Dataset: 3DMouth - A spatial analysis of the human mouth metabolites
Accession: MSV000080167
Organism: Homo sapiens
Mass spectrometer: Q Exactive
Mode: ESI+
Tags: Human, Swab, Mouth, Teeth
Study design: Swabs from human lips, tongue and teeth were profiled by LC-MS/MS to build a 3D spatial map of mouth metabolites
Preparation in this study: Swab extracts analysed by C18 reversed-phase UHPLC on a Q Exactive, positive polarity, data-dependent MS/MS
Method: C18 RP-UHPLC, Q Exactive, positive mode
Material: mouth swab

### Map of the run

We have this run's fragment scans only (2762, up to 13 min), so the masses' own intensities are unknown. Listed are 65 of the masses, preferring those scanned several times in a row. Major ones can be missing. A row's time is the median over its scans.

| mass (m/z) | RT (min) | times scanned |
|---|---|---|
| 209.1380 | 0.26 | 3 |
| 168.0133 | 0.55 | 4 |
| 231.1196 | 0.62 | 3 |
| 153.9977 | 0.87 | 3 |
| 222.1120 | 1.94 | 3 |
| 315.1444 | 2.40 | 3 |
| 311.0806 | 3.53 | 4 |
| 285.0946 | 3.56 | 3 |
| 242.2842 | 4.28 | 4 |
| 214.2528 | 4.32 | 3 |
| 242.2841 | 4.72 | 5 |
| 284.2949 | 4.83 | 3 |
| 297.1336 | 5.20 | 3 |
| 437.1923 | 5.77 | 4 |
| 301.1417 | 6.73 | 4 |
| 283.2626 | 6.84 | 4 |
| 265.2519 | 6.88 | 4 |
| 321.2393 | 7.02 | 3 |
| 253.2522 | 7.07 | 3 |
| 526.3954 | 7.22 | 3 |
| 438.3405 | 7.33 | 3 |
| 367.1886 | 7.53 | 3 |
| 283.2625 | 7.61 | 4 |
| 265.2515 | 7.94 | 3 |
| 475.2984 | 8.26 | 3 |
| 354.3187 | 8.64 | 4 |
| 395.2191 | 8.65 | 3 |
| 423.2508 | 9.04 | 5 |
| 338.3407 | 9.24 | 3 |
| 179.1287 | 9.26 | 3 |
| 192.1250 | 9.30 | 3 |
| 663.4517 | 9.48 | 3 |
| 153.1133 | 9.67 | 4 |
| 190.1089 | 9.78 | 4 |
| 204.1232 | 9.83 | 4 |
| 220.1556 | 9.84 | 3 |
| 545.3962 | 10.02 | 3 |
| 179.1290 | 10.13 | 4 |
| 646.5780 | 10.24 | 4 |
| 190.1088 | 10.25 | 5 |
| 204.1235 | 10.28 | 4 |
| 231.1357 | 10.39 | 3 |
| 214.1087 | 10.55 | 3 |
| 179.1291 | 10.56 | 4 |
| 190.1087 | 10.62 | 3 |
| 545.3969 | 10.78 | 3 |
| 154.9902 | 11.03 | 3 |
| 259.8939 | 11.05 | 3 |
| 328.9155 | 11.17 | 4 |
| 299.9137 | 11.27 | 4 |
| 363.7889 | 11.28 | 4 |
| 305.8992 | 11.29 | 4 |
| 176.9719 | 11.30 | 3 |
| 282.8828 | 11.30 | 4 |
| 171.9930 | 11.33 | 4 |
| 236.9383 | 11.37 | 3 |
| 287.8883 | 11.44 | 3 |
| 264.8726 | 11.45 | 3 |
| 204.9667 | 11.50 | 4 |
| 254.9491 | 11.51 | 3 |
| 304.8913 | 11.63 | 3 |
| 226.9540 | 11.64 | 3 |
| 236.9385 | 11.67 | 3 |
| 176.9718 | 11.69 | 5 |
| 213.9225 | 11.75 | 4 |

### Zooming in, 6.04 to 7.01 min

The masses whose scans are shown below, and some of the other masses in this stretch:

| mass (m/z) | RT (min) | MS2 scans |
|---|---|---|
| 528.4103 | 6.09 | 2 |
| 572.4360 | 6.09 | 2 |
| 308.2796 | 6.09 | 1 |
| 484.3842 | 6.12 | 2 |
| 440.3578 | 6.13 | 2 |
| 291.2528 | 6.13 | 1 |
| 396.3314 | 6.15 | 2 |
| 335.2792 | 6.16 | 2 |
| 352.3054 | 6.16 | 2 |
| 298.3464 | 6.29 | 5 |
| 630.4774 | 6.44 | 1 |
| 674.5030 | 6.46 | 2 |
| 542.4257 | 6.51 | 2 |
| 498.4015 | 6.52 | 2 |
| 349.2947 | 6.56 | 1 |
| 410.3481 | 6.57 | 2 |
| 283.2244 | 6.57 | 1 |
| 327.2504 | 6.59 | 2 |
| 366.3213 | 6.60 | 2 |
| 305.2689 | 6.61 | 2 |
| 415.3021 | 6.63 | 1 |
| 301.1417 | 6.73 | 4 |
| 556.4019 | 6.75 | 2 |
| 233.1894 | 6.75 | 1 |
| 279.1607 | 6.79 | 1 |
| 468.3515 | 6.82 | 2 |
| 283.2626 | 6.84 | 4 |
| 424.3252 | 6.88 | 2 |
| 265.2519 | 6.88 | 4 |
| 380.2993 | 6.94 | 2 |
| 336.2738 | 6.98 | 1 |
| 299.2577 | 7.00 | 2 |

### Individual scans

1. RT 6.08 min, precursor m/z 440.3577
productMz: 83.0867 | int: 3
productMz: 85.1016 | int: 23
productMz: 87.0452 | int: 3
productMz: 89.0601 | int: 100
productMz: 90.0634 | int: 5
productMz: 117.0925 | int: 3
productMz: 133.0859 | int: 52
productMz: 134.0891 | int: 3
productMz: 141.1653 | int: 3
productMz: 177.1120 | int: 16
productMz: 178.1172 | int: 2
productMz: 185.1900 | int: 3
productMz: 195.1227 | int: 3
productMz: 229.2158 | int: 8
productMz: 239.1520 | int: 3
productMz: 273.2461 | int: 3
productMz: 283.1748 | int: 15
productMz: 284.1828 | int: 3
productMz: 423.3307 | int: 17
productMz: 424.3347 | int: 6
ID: C22H50NO7+; most likely C22H46O7 as [M+NH4]+. No structure assigned. Likely class: Organooxygen compounds.
Annotated peaks:
m/z 423.3307 C22H47O7+
m/z 283.1748 C12H27O7+
m/z 229.2158 C14H29O2+
m/z 177.1120 C8H17O4+
m/z 133.0859 C6H13O3+
m/z 89.0601 C4H9O2+
m/z 85.1016 C6H13+
Chance of each structure for C22H46O7 [M+NH4]+:
CCCCCCCCCCOCCOCCOCCOCCOCCOCCO: 0.45
CC(C)CCCCCCCOCCOCCOCCOCCOCCOCCO: 0.06
something else: 0.49

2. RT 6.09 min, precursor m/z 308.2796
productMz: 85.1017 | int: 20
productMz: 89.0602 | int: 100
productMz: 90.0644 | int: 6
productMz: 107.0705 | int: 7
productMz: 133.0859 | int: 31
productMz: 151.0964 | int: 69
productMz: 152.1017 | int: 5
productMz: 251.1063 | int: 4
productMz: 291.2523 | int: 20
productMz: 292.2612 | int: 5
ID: Tentatively 2-[2-(2-decoxyethoxy)ethoxy]ethanol, CCCCCCCCCCOCCOCCOCCO or a related isomer (C16H34O4, [M+NH4]+). Likely class: Organooxygen compounds.
Annotated peaks:
m/z 291.2523 C16H35O4+
m/z 151.0964 C6H15O4+
m/z 107.0705 C4H11O3+
m/z 85.1017 C6H13+

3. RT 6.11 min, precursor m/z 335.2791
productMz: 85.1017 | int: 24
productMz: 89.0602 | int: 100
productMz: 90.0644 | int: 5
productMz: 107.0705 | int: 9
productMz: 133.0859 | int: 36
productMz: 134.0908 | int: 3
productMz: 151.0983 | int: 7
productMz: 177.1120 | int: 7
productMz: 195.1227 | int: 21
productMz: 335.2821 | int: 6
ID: C18H39O5+; most likely C18H38O5 as [M+H]+. No structure assigned. Likely class: Organooxygen compounds.
Annotated peaks:
m/z 335.2821 C18H39O5+ (precursor)
m/z 195.1227 C8H19O5+
m/z 151.0983 C6H15O4+
m/z 107.0705 C4H11O3+
m/z 85.1017 C6H13+

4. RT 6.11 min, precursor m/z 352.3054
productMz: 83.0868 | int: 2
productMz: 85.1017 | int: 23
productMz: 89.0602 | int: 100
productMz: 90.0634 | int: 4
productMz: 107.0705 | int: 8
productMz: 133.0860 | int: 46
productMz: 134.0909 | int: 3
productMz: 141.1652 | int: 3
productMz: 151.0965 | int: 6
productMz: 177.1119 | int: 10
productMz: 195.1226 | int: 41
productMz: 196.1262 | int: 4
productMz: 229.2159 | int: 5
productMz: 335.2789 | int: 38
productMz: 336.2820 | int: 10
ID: Comes out with scan 3, and the two masses fit one molecule, C18H38O5, as [M+H]+ there and [M+NH4]+ here. So this ion is probably C18H42NO5+.
Annotated peaks:
m/z 335.2789 C18H39O5+
m/z 195.1226 C8H19O5+
m/z 151.0965 C6H15O4+
m/z 107.0705 C4H11O3+
m/z 85.1017 C6H13+
Chance of each structure for C18H38O5 [M+NH4]+:
2-[2-[2-(2-decoxyethoxy)ethoxy]ethoxy]ethanol, CCCCCCCCCCOCCOCCOCCOCCO: 0.37
2-[2-[2-[2-(8-methylnonoxy)ethoxy]ethoxy]ethoxy]ethanol, CC(C)CCCCCCCOCCOCCOCCOCCO: 0.05
something else: 0.58

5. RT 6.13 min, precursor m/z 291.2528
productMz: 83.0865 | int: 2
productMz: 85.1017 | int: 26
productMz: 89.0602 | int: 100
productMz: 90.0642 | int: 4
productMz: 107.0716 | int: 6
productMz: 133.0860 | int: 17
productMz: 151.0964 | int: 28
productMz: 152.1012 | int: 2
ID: Appears at about the same time as scan 2, and the two masses fit one molecule, C16H34O4, as [M+NH4]+ there and [M+H]+ here. So this ion is probably C16H35O4+.
Annotated peaks:
m/z 151.0964 C6H15O4+
m/z 107.0716 C4H11O3+
m/z 85.1017 C6H13+

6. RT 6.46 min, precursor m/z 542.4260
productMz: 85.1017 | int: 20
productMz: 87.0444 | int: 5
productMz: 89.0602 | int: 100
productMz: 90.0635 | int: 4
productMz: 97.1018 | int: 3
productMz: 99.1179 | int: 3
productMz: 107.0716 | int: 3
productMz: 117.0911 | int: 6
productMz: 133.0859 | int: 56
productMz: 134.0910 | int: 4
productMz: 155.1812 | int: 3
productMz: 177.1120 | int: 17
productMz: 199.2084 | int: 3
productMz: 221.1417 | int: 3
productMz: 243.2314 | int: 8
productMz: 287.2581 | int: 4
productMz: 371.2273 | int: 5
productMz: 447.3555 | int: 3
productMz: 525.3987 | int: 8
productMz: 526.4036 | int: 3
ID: Level 3: related to the [M+NH4]+ ion of Polidocanol, CCCCCCCCCCCCOCCOCCOCCOCCOCCOCCOCCOCCOCCO, with -C3H6O (-58.0419 Da). 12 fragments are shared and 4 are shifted. So [M+NH4]+ of C27H56O9. The link is tentative.
Annotated peaks:
m/z 525.3987 C27H57O9+
m/z 371.2273 C16H35O9+
m/z 243.2314 C15H31O2+
m/z 177.1120 C8H17O4+
m/z 155.1812 C11H23+
m/z 133.0859 C6H13O3+
m/z 117.0911 C6H13O2+
m/z 107.0716 C4H11O3+
m/z 99.1179 C7H15+
m/z 97.1018 C7H13+
m/z 89.0602 C4H9O2+
m/z 87.0444 C4H7O2+
m/z 85.1017 C6H13+

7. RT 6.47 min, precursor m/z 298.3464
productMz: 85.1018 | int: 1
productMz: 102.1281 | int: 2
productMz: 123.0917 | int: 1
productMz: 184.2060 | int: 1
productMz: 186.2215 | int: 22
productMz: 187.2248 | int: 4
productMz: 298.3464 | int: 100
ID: The ion is C20H44N+. Likely class: Organonitrogen compounds.
Annotated peaks:
m/z 298.3464 C20H44N+ (precursor)
m/z 186.2215 C12H28N+
m/z 102.1281 C6H16N+

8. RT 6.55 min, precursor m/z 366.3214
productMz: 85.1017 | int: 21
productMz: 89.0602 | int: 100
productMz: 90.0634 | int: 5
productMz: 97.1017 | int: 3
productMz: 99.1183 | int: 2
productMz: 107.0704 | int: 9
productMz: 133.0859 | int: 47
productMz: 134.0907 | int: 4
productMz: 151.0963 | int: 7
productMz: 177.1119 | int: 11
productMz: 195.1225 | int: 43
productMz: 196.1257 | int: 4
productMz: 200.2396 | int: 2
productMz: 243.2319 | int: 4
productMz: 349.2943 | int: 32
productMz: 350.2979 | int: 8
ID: C19H44NO5+; most likely C19H40O5 as [M+NH4]+. No structure assigned. Likely class: Organooxygen compounds.
Annotated peaks:
m/z 349.2943 C19H41O5+
m/z 195.1225 C8H19O5+
m/z 151.0963 C6H15O4+
m/z 107.0704 C4H11O3+
m/z 85.1017 C6H13+
Chance of each structure for C19H40O5 [M+NH4]+:
2-[2-[2-(2-undecoxyethoxy)ethoxy]ethoxy]ethanol, CCCCCCCCCCCOCCOCCOCCOCCO: 0.49
something else: 0.51

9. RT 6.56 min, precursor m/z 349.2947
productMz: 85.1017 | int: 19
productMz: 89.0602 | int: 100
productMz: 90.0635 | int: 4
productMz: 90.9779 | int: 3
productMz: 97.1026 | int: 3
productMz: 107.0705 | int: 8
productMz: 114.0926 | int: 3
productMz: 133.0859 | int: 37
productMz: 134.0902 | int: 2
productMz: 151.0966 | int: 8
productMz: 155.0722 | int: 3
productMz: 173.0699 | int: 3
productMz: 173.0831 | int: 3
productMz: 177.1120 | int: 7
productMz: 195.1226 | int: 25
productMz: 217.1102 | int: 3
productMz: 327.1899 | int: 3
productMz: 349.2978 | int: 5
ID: Elutes with scan 8, and together they fit one molecule, C19H40O5, as [M+NH4]+ there and [M+H]+ here. That would make the ion C19H41O5+.
Annotated peaks:
m/z 349.2978 C19H41O5+ (precursor)
m/z 195.1226 C8H19O5+
m/z 151.0966 C6H15O4+
m/z 107.0705 C4H11O3+
m/z 85.1017 C6H13+
Chance of each structure for C19H40O5 [M+H]+:
2-[2-[2-(2-undecoxyethoxy)ethoxy]ethoxy]ethanol, CCCCCCCCCCCOCCOCCOCCOCCO: 0.43
2-[2-[2-[2-(3-methyldecoxy)ethoxy]ethoxy]ethoxy]ethanol, CCCCCCCC(C)CCOCCOCCOCCOCCO: 0.06
2-[2-[2-[2-(2-methyldecoxy)ethoxy]ethoxy]ethoxy]ethanol, CCCCCCCCC(C)COCCOCCOCCOCCO: 0.05
2-[2-[2-[2-(9-methyldecoxy)ethoxy]ethoxy]ethoxy]ethanol, CC(C)CCCCCCCCOCCOCCOCCOCCO: 0.04
2-[2-[2-[2-(4-methyldecoxy)ethoxy]ethoxy]ethoxy]ethanol, CCCCCCC(C)CCCOCCOCCOCCOCCO: 0.03
something else: 0.39

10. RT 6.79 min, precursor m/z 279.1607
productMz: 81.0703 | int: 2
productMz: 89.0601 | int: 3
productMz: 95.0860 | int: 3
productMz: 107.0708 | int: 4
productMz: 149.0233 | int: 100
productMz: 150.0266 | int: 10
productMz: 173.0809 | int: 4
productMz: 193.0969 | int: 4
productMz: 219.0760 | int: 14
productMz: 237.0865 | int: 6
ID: C16H23O4+; most likely C16H22O4 as [M+H]+. No structure assigned. Likely class: Benzene and substituted derivatives.
Annotated peaks:
m/z 173.0809 C8H13O4+
m/z 149.0233 C8H5O3+
Chance of each structure for C16H22O4 [M+H]+:
Dibutyl phthalate, CCCCOC(=O)c1ccccc1C(=O)OCCCC: 0.06
Diisobutyl phthalate, CC(C)COC(=O)c1ccccc1C(=O)OCC(C)C: 0.06
something else: 0.88

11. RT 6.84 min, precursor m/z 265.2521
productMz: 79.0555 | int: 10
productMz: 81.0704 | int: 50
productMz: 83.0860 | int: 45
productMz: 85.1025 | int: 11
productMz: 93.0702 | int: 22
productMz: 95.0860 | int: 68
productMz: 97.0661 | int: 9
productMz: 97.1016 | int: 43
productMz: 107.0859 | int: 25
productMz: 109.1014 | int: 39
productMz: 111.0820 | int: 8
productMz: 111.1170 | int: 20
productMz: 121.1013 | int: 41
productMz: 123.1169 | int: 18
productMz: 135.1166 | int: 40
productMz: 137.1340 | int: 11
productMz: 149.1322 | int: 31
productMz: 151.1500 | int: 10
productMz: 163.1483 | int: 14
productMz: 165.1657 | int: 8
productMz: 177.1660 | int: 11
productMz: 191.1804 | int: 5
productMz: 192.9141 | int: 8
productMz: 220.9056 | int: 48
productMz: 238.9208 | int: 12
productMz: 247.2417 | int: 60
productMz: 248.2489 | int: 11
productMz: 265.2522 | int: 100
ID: The ion is C18H33O+. Likely class: Fatty Acyls.
Annotated peaks:
m/z 265.2522 C18H33O+ (precursor)
m/z 247.2417 C18H31+
m/z 191.1804 C14H23+
m/z 165.1657 C12H21+
m/z 163.1483 C12H19+
m/z 149.1322 C11H17+
m/z 137.1340 C10H17+
m/z 135.1166 C10H15+
m/z 123.1169 C9H15+
m/z 121.1013 C9H13+
m/z 111.1170 C8H15+
m/z 111.0820 C7H11O+
m/z 109.1014 C8H13+
m/z 107.0859 C8H11+
m/z 97.1016 C7H13+
m/z 97.0661 C6H9O+
m/z 95.0860 C7H11+
m/z 93.0702 C7H9+
m/z 85.1025 C6H13+
m/z 83.0860 C6H11+
m/z 81.0704 C6H9+
m/z 79.0555 C6H7+

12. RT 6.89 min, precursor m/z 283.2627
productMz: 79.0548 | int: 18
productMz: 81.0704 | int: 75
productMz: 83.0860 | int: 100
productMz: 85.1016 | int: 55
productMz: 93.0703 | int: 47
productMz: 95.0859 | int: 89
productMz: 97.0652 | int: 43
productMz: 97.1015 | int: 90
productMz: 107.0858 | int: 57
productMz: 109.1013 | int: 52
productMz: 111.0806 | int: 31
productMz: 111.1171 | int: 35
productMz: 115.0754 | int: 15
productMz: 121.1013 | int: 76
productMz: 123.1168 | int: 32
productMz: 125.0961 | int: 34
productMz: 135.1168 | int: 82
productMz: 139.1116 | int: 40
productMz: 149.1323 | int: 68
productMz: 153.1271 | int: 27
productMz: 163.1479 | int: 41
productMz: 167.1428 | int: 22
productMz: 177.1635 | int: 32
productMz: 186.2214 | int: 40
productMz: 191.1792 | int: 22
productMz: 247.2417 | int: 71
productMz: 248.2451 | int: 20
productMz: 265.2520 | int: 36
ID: The ion is C18H35O2+.
Annotated peaks:
m/z 265.2520 C18H33O+
m/z 247.2417 C18H31+
m/z 167.1428 C11H19O+
m/z 153.1271 C10H17O+
m/z 149.1323 C11H17+
m/z 139.1116 C9H15O+
m/z 135.1168 C10H15+
m/z 125.0961 C8H13O+
m/z 123.1168 C9H15+
m/z 121.1013 C9H13+
m/z 115.0754 C6H11O2+
m/z 111.1171 C8H15+
m/z 111.0806 C7H11O+
m/z 109.1013 C8H13+
m/z 107.0858 C8H11+
m/z 97.1015 C7H13+
m/z 97.0652 C6H9O+
m/z 95.0859 C7H11+
m/z 93.0703 C7H9+
m/z 85.1016 C6H13+
m/z 83.0860 C6H11+
m/z 81.0704 C6H9+
m/z 79.0548 C6H7+

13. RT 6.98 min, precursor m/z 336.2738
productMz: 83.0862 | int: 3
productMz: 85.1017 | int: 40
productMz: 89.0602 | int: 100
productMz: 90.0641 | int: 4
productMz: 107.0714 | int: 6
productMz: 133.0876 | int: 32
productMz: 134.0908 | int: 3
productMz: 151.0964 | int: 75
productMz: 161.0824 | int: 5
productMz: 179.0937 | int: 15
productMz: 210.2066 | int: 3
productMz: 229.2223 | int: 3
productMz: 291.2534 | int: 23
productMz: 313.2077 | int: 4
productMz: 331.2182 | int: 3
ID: C17H38NO5+; most likely C17H34O5 as [M+NH4]+. No structure assigned. Likely class: Carboxylic acids and derivatives.
Annotated peaks:
m/z 291.2534 C16H35O4+
m/z 161.0824 C7H13O4+
m/z 151.0964 C6H15O4+
m/z 107.0714 C4H11O3+
m/z 85.1017 C6H13+
Chance of each structure for C17H34O5 [M+NH4]+:
CCCCCCCCCCOCCOCCOCCOC=O (in silico): 0.17
something else: 0.83

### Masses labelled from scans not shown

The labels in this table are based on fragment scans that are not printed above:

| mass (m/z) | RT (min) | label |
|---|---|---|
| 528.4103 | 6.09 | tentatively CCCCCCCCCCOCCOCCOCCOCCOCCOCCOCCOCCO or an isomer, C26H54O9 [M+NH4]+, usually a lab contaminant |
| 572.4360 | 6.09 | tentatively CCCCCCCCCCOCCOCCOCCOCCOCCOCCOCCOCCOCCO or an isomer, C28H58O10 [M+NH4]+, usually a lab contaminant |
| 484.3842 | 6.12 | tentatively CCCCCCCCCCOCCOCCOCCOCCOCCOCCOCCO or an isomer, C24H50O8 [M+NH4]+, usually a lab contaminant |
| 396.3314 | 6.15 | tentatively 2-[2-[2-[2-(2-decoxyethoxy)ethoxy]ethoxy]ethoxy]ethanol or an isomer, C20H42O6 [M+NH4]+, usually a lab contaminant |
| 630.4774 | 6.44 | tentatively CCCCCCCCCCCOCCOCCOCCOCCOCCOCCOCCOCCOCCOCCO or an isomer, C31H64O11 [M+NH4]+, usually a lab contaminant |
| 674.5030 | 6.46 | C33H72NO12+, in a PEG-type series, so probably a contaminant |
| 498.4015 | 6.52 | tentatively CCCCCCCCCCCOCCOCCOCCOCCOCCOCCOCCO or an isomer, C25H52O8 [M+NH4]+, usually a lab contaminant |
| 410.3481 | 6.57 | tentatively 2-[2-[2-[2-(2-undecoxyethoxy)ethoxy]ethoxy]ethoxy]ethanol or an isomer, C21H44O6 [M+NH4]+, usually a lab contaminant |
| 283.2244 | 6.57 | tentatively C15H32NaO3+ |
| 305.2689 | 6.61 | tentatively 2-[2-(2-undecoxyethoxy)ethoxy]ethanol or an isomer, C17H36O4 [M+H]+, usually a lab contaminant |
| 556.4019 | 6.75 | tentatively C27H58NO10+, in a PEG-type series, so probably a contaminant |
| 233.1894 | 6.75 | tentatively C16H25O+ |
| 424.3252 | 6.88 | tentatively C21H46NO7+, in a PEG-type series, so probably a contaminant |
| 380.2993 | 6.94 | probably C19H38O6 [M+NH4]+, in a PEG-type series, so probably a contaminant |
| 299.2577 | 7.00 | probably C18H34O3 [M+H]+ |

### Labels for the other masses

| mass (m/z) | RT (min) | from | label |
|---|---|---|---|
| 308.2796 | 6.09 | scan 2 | tentatively 2-[2-(2-decoxyethoxy)ethoxy]ethanol or an isomer, C16H34O4 [M+NH4]+, usually a lab contaminant |
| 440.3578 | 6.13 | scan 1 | probably C22H46O7 [M+NH4]+, in a PEG-type series, so probably a contaminant |
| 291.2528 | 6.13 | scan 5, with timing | probably [M+H]+ of the molecule that gives 308.2796 (tentatively 2-[2-(2-decoxyethoxy)ethoxy]ethanol or an isomer), usually a lab contaminant |
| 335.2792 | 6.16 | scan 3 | probably C18H38O5 [M+H]+ |
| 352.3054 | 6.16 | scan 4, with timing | probably [M+NH4]+ of the molecule that gives 335.2792 (C18H38O5) |
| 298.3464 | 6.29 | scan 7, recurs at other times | C20H44N+ (perhaps background, or a peak's tail) |
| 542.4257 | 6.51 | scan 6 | probably C27H56O9 [M+NH4]+, in a PEG-type series, so probably a contaminant |
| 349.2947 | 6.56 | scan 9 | probably C19H40O5 [M+H]+ |
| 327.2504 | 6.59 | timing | probably [M+Na]+ of the molecule that gives 305.2689 (tentatively 2-[2-(2-undecoxyethoxy)ethoxy]ethanol or an isomer), usually a lab contaminant |
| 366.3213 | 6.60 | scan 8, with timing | probably [M+NH4]+ of the molecule that gives 349.2947 (C19H40O5) |
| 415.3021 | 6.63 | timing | probably [M+Na]+ of the molecule that gives 410.3481 (C21H44O6), usually a lab contaminant |
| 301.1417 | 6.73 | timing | probably [M+Na]+ of the molecule that gives 279.1607 (C16H22O4) |
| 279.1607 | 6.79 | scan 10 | probably C16H22O4 [M+H]+ |
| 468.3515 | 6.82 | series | likely a PEG-type polymer or detergent, one of a series 44.026 Da apart in neutral mass |
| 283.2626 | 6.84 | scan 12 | C18H35O2+ |
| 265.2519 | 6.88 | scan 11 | C18H33O+ |
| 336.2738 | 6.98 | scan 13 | probably C17H34O5 [M+NH4]+, in a PEG-type series, so probably a contaminant |

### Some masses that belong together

- At 6.09 min, 2 masses probably come from one molecule, tentatively 2-[2-(2-decoxyethoxy)ethoxy]ethanol or an isomer (C16H34O4), usually a lab contaminant: 308.2796 [M+NH4]+ and 291.2528 [M+H]+.
- At 6.16 min, 2 masses probably come from one molecule, C18H38O5: 335.2792 [M+H]+ and 352.3054 [M+NH4]+.
- At 6.56 min, 2 masses probably come from one molecule, C19H40O5: 349.2947 [M+H]+ and 366.3213 [M+NH4]+.
- At 6.57 min, 2 masses probably come from one molecule, tentatively 2-[2-[2-[2-(2-undecoxyethoxy)ethoxy]ethoxy]ethoxy]ethanol or an isomer (C21H44O6), usually a lab contaminant: 410.3481 [M+NH4]+ and 415.3021 [M+Na]+.
- At 6.61 min, 2 masses probably come from one molecule, tentatively 2-[2-(2-undecoxyethoxy)ethoxy]ethanol or an isomer (C17H36O4), usually a lab contaminant: 305.2689 [M+H]+ and 327.2504 [M+Na]+.
- At 6.79 min, 2 masses probably come from one molecule, C16H22O4: 279.1607 [M+H]+ and 301.1417 [M+Na]+.